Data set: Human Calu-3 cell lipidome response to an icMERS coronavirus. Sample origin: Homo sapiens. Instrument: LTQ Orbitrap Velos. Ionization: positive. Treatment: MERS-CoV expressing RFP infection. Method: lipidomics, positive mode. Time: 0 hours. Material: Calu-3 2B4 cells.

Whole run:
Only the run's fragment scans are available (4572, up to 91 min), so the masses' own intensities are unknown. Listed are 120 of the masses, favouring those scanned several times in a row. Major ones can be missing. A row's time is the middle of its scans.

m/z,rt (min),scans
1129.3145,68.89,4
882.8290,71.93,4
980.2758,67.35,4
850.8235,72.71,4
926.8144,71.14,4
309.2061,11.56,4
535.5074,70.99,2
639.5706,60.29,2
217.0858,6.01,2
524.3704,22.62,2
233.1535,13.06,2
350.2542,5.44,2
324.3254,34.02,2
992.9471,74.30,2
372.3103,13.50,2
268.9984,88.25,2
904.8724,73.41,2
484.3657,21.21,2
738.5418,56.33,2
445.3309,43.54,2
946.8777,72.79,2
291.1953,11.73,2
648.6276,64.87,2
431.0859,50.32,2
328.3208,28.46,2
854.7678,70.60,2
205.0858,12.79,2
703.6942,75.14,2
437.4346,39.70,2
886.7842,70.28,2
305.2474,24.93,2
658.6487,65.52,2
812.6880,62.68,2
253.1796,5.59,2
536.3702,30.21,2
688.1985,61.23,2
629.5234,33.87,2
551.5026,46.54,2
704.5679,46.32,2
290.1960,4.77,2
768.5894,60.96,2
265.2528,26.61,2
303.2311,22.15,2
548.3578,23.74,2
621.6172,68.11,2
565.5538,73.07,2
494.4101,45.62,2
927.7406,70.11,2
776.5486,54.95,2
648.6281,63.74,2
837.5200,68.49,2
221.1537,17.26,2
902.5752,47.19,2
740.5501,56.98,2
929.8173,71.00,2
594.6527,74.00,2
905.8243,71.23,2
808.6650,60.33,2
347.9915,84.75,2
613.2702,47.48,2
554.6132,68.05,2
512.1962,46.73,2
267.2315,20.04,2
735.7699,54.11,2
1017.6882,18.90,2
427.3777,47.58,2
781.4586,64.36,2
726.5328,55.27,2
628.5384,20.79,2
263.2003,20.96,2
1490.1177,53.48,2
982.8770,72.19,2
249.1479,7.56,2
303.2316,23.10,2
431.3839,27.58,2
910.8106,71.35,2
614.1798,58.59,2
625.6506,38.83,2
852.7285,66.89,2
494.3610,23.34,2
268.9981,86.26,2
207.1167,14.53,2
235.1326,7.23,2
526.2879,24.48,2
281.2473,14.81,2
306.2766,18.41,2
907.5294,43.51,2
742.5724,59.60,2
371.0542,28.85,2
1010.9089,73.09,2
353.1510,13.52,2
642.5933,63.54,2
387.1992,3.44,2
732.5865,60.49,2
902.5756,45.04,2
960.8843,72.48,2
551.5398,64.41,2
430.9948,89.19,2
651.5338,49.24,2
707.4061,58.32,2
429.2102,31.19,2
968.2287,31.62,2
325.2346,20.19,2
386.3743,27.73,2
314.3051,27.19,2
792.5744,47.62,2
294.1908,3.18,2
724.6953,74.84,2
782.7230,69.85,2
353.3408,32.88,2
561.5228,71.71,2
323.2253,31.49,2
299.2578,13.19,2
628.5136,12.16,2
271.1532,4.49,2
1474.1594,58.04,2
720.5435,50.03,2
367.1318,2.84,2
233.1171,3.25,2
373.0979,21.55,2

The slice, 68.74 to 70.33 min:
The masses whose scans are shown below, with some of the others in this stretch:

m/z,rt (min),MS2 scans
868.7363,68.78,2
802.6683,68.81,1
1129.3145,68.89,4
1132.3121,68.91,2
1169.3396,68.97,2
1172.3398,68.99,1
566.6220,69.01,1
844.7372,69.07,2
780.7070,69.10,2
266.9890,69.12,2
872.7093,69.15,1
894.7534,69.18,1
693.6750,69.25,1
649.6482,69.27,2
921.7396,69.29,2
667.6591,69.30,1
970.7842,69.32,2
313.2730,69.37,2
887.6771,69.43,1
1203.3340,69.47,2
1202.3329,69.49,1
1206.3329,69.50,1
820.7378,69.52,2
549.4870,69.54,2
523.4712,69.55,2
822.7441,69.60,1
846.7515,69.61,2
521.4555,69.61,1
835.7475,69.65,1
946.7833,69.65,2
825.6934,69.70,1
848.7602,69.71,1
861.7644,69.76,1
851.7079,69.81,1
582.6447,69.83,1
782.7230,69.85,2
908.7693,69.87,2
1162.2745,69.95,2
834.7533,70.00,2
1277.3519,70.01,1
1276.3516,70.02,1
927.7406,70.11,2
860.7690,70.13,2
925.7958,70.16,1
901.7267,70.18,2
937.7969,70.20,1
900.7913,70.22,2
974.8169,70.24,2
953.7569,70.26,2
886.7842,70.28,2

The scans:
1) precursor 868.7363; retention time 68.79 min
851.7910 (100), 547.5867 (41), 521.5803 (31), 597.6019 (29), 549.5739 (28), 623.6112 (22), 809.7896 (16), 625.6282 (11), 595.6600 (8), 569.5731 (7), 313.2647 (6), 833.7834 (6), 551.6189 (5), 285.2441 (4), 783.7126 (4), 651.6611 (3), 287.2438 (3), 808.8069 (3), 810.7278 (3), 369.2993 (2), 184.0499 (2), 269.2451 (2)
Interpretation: Best ion formula, uncertain: C55H98NO6+.

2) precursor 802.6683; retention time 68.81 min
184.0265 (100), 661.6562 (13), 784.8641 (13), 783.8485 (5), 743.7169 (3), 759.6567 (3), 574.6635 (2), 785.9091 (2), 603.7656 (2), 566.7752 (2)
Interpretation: Best ion formula, uncertain: C46H93NO7P+. A better scan would help confirm this. Much of the strong signal is not assigned to this ion.

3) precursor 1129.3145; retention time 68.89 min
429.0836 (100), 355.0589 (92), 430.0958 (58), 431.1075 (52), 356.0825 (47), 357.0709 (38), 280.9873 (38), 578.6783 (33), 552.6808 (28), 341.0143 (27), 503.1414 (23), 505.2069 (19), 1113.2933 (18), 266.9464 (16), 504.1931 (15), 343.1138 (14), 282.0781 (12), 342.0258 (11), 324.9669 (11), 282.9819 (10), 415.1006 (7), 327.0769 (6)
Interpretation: Reads as siloxane background ion. A better scan would help confirm this. Confidence 0.93.

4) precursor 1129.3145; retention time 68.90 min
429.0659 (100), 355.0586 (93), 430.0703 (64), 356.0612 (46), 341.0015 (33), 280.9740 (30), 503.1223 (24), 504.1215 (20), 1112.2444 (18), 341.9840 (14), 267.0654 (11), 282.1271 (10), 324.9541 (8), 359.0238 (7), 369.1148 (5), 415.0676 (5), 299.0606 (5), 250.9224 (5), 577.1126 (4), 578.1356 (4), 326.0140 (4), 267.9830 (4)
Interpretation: Reads as siloxane background ion. A better scan would help confirm this. Confidence 0.93.

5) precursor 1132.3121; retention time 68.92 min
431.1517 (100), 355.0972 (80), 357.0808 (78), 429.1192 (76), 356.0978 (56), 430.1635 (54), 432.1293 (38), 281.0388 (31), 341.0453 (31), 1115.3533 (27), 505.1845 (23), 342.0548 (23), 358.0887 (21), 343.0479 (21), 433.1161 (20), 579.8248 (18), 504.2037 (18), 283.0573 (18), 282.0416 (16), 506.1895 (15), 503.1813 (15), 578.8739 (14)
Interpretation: Reads as siloxane background ion. A better scan would help confirm this. Confidence 0.93.

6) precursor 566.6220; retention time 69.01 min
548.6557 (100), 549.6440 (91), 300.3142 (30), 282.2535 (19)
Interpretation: Ion formula C38H80NO+; adduct and structure open. A better scan would help confirm this.

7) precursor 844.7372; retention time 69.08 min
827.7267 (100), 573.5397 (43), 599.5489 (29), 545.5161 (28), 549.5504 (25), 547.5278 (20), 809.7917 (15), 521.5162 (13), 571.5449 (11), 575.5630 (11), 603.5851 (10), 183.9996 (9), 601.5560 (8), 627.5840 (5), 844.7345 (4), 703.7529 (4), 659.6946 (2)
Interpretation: Best ion formula, uncertain: C53H98NO6+.

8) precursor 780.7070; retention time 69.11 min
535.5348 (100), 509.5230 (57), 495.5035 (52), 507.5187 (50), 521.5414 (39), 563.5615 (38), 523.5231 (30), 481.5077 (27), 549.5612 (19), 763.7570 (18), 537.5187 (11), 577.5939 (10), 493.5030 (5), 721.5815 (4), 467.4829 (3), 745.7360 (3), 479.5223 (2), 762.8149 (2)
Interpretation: Best ion formula, uncertain: C48H94NO6+.

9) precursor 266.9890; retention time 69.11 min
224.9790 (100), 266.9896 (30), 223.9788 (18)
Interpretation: Reads as inorganic or metal-containing ion. Confidence 0.80.

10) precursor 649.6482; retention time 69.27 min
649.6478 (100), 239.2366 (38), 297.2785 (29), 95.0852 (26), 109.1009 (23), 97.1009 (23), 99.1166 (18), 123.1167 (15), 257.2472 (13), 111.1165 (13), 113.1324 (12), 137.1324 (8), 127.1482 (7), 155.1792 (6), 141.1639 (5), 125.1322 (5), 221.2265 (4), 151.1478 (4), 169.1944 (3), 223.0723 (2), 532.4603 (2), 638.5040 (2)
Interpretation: Ranked ion formulas (unconfirmed): C43H85O3+, score 0.87. Top candidate: [M+H]+ of C43H84O3. If C43H85O3+: assigned product ions: 297.2785 C19H37O2+, 257.2472 C16H33O2+, 239.2366 C16H31O+, 221.2265 C16H29+, 169.1944 C12H25+, 155.1792 C11H23+, 151.1478 C11H19+, 141.1639 C10H21+, 137.1324 C10H17+, 127.1482 C9H19+, 125.1322 C9H17+, 123.1167 C9H15+, 113.1324 C8H17+, 111.1165 C8H15+, 109.1009 C8H13+, 99.1166 C7H15+, 97.1009 C7H13+, 95.0852 C7H11+. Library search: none.

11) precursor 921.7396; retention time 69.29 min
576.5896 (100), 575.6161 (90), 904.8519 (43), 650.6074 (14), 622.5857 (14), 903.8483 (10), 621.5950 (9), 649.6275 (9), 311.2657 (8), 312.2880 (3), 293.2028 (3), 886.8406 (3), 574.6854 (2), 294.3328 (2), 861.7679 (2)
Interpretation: Best ion formula, uncertain: C54H102N2O7P+. This ion alone may not settle the call.

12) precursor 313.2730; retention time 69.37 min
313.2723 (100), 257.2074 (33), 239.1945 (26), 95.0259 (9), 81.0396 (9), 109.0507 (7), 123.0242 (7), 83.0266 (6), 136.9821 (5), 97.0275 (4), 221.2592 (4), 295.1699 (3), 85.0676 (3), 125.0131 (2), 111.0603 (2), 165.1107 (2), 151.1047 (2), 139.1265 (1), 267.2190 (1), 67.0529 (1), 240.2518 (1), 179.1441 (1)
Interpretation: Ion formula C19H37O3+; adduct and structure open. A better scan would help confirm this.

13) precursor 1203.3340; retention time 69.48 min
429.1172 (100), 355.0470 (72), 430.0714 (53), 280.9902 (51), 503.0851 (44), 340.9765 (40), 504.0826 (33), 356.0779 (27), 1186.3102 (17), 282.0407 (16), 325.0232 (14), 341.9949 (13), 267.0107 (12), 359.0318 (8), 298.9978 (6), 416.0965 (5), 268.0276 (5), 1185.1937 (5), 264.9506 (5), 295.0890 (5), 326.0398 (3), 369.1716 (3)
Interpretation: Reads as siloxane background ion. A better scan would help confirm this. Confidence 0.93.

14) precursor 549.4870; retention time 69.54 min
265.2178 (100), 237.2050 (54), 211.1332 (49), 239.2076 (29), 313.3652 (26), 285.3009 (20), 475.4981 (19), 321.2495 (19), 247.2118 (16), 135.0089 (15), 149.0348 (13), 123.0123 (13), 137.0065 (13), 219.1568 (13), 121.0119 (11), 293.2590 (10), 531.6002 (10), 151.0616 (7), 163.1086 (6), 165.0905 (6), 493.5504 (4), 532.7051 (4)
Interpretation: Ion formula C35H65O4+; adduct and structure open. A better scan would help confirm this.

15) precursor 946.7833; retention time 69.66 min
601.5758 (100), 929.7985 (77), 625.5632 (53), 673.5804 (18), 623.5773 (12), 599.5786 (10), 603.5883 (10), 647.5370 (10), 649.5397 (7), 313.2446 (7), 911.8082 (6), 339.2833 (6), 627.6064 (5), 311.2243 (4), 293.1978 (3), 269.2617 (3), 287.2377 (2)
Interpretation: Best ion formula, uncertain: C61H104NO6+. Confidence 0.83.
Peak assignments:
- 673.5804 = C46H75NO2+•
- 649.5397 = C40H73O6+
- 647.5370 = C44H71O3+
- 627.6064 = C43H79O2+
- 623.5773 = C43H75O2+
- 603.5883 = C44H75+
- 601.5758 = C37H77O5+

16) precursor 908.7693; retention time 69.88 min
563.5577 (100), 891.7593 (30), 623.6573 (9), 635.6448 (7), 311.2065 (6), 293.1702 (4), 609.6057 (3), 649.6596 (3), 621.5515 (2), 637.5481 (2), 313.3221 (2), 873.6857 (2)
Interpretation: Best ion formula, uncertain: C58H102NO6+. A better scan would help confirm this.

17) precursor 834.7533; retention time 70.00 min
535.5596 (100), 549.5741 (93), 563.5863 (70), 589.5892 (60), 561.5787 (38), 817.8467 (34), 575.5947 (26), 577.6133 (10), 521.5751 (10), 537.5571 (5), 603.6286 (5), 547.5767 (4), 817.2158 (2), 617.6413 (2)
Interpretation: Best ion formula, uncertain: C52H100NO6+. A better scan would help confirm this.

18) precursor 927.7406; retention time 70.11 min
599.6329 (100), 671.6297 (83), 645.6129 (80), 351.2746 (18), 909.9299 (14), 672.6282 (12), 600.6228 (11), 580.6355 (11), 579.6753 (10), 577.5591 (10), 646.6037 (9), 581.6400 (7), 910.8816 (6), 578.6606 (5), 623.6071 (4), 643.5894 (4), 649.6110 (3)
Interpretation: Ion formula C59H100NaO6+; adduct and structure open. A better scan would help confirm this. Confidence 0.96.
Peak assignments:
- 671.6297 = C43H84NaO3+
- 645.6129 = C41H82NaO3+
- 623.6071 = C42H80NaO+
- 351.2746 = C18H39O6+

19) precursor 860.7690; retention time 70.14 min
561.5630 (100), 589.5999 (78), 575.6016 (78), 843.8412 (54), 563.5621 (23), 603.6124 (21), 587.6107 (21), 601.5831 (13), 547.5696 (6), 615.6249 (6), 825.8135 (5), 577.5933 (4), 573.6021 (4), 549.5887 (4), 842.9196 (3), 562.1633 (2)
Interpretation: Best ion formula, uncertain: C54H102NO6+.

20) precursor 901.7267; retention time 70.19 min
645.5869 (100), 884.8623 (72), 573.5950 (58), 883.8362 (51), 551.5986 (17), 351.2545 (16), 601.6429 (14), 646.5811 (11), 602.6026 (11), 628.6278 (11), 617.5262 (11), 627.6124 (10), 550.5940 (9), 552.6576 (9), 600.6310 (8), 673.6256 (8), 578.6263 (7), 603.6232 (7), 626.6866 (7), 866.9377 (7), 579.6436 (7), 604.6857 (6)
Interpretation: Best ion formula, uncertain: C57H98NaO6+. A better scan would help confirm this.

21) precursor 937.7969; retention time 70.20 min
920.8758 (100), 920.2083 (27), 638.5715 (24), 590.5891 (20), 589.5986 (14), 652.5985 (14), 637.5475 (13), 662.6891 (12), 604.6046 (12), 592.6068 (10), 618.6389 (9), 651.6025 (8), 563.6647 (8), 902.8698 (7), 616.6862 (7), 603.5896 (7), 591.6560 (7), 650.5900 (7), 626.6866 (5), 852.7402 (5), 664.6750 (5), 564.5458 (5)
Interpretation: Best ion formula, uncertain: C59H105N2O6+. This ion alone may not settle the call.

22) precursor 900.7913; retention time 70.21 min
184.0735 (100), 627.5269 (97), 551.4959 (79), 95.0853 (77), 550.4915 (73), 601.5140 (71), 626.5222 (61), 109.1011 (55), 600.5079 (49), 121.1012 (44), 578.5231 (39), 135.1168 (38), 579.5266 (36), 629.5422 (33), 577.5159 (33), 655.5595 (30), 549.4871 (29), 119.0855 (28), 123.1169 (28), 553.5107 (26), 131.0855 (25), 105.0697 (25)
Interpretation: Fragments with one fitting formula: 135.1168 C10H15+, 131.0855 C10H11+, 123.1169 C9H15+, 121.1012 C9H13+, 119.0855 C9H11+, 109.1011 C8H13+, 105.0697 C8H9+, 95.0853 C7H11+. Formula: undetermined. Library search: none.

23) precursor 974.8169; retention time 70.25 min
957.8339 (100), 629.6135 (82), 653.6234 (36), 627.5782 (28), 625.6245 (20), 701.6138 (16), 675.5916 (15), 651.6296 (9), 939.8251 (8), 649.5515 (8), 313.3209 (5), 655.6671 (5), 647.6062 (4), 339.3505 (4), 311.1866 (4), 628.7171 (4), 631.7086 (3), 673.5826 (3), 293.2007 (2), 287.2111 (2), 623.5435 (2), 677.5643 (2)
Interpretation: Ion formula C63H108NO6+; adduct and structure open. A better scan would help confirm this.

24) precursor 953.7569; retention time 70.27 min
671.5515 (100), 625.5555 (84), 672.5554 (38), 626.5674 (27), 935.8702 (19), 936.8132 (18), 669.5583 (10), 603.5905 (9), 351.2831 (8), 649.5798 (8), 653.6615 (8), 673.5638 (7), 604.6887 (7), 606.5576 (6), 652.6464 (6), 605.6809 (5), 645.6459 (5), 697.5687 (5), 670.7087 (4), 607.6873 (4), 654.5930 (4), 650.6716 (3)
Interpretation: Ion formula C61H102NaO6+; adduct and structure open. A better scan would help confirm this.

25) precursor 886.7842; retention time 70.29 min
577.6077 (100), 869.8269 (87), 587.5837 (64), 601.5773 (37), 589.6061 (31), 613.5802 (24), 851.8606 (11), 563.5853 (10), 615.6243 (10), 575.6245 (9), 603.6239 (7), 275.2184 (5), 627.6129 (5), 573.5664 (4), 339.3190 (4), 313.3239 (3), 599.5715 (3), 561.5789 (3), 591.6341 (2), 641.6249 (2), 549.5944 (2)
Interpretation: Best ion formula, uncertain: C56H104NO6+.

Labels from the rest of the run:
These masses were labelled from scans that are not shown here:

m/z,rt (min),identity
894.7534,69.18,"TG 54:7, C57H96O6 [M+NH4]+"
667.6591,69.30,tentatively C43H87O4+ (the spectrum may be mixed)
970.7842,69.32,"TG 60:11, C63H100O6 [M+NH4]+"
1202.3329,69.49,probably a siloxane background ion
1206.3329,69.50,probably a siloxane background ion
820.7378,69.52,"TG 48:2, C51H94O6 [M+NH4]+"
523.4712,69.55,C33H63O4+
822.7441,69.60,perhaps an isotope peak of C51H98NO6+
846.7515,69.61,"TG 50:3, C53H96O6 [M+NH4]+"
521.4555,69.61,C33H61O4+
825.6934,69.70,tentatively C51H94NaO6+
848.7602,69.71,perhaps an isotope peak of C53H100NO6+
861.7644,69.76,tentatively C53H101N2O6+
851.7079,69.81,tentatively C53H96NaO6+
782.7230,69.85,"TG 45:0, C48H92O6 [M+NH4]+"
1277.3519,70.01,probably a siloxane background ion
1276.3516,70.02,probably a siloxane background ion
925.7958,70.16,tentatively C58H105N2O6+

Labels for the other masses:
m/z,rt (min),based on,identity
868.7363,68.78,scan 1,tentatively C55H98NO6+
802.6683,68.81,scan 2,tentatively C46H93NO7P+ (the spectrum may be mixed)
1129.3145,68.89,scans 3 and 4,probably a siloxane background ion
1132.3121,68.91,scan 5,probably a siloxane background ion
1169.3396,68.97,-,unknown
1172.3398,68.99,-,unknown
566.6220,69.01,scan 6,probably C38H80NO+
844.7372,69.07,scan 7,tentatively C53H98NO6+
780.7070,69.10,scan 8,tentatively C48H94NO6+
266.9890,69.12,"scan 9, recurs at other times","probably an inorganic or metal-containing ion (perhaps background, or a peak's tail)"
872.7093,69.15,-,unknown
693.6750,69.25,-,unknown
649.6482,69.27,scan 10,unknown
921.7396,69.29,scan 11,tentatively C54H102N2O7P+
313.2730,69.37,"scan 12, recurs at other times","probably C19H37O3+ (perhaps background, or a peak's tail)"
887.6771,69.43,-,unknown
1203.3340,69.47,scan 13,probably a siloxane background ion
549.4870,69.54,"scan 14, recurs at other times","probably C35H65O4+ (perhaps background, or a peak's tail)"
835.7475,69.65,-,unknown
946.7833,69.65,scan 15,tentatively C61H104NO6+
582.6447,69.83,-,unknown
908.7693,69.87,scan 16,tentatively C58H102NO6+
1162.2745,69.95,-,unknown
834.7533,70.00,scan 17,tentatively C52H100NO6+
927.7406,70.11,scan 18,probably C59H100NaO6+
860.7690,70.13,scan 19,tentatively C54H102NO6+
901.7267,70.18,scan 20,tentatively C57H98NaO6+
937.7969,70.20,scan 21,tentatively C59H105N2O6+
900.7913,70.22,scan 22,unknown
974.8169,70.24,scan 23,probably C63H108NO6+
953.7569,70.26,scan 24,probably C61H102NaO6+
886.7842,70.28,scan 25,tentatively C56H104NO6+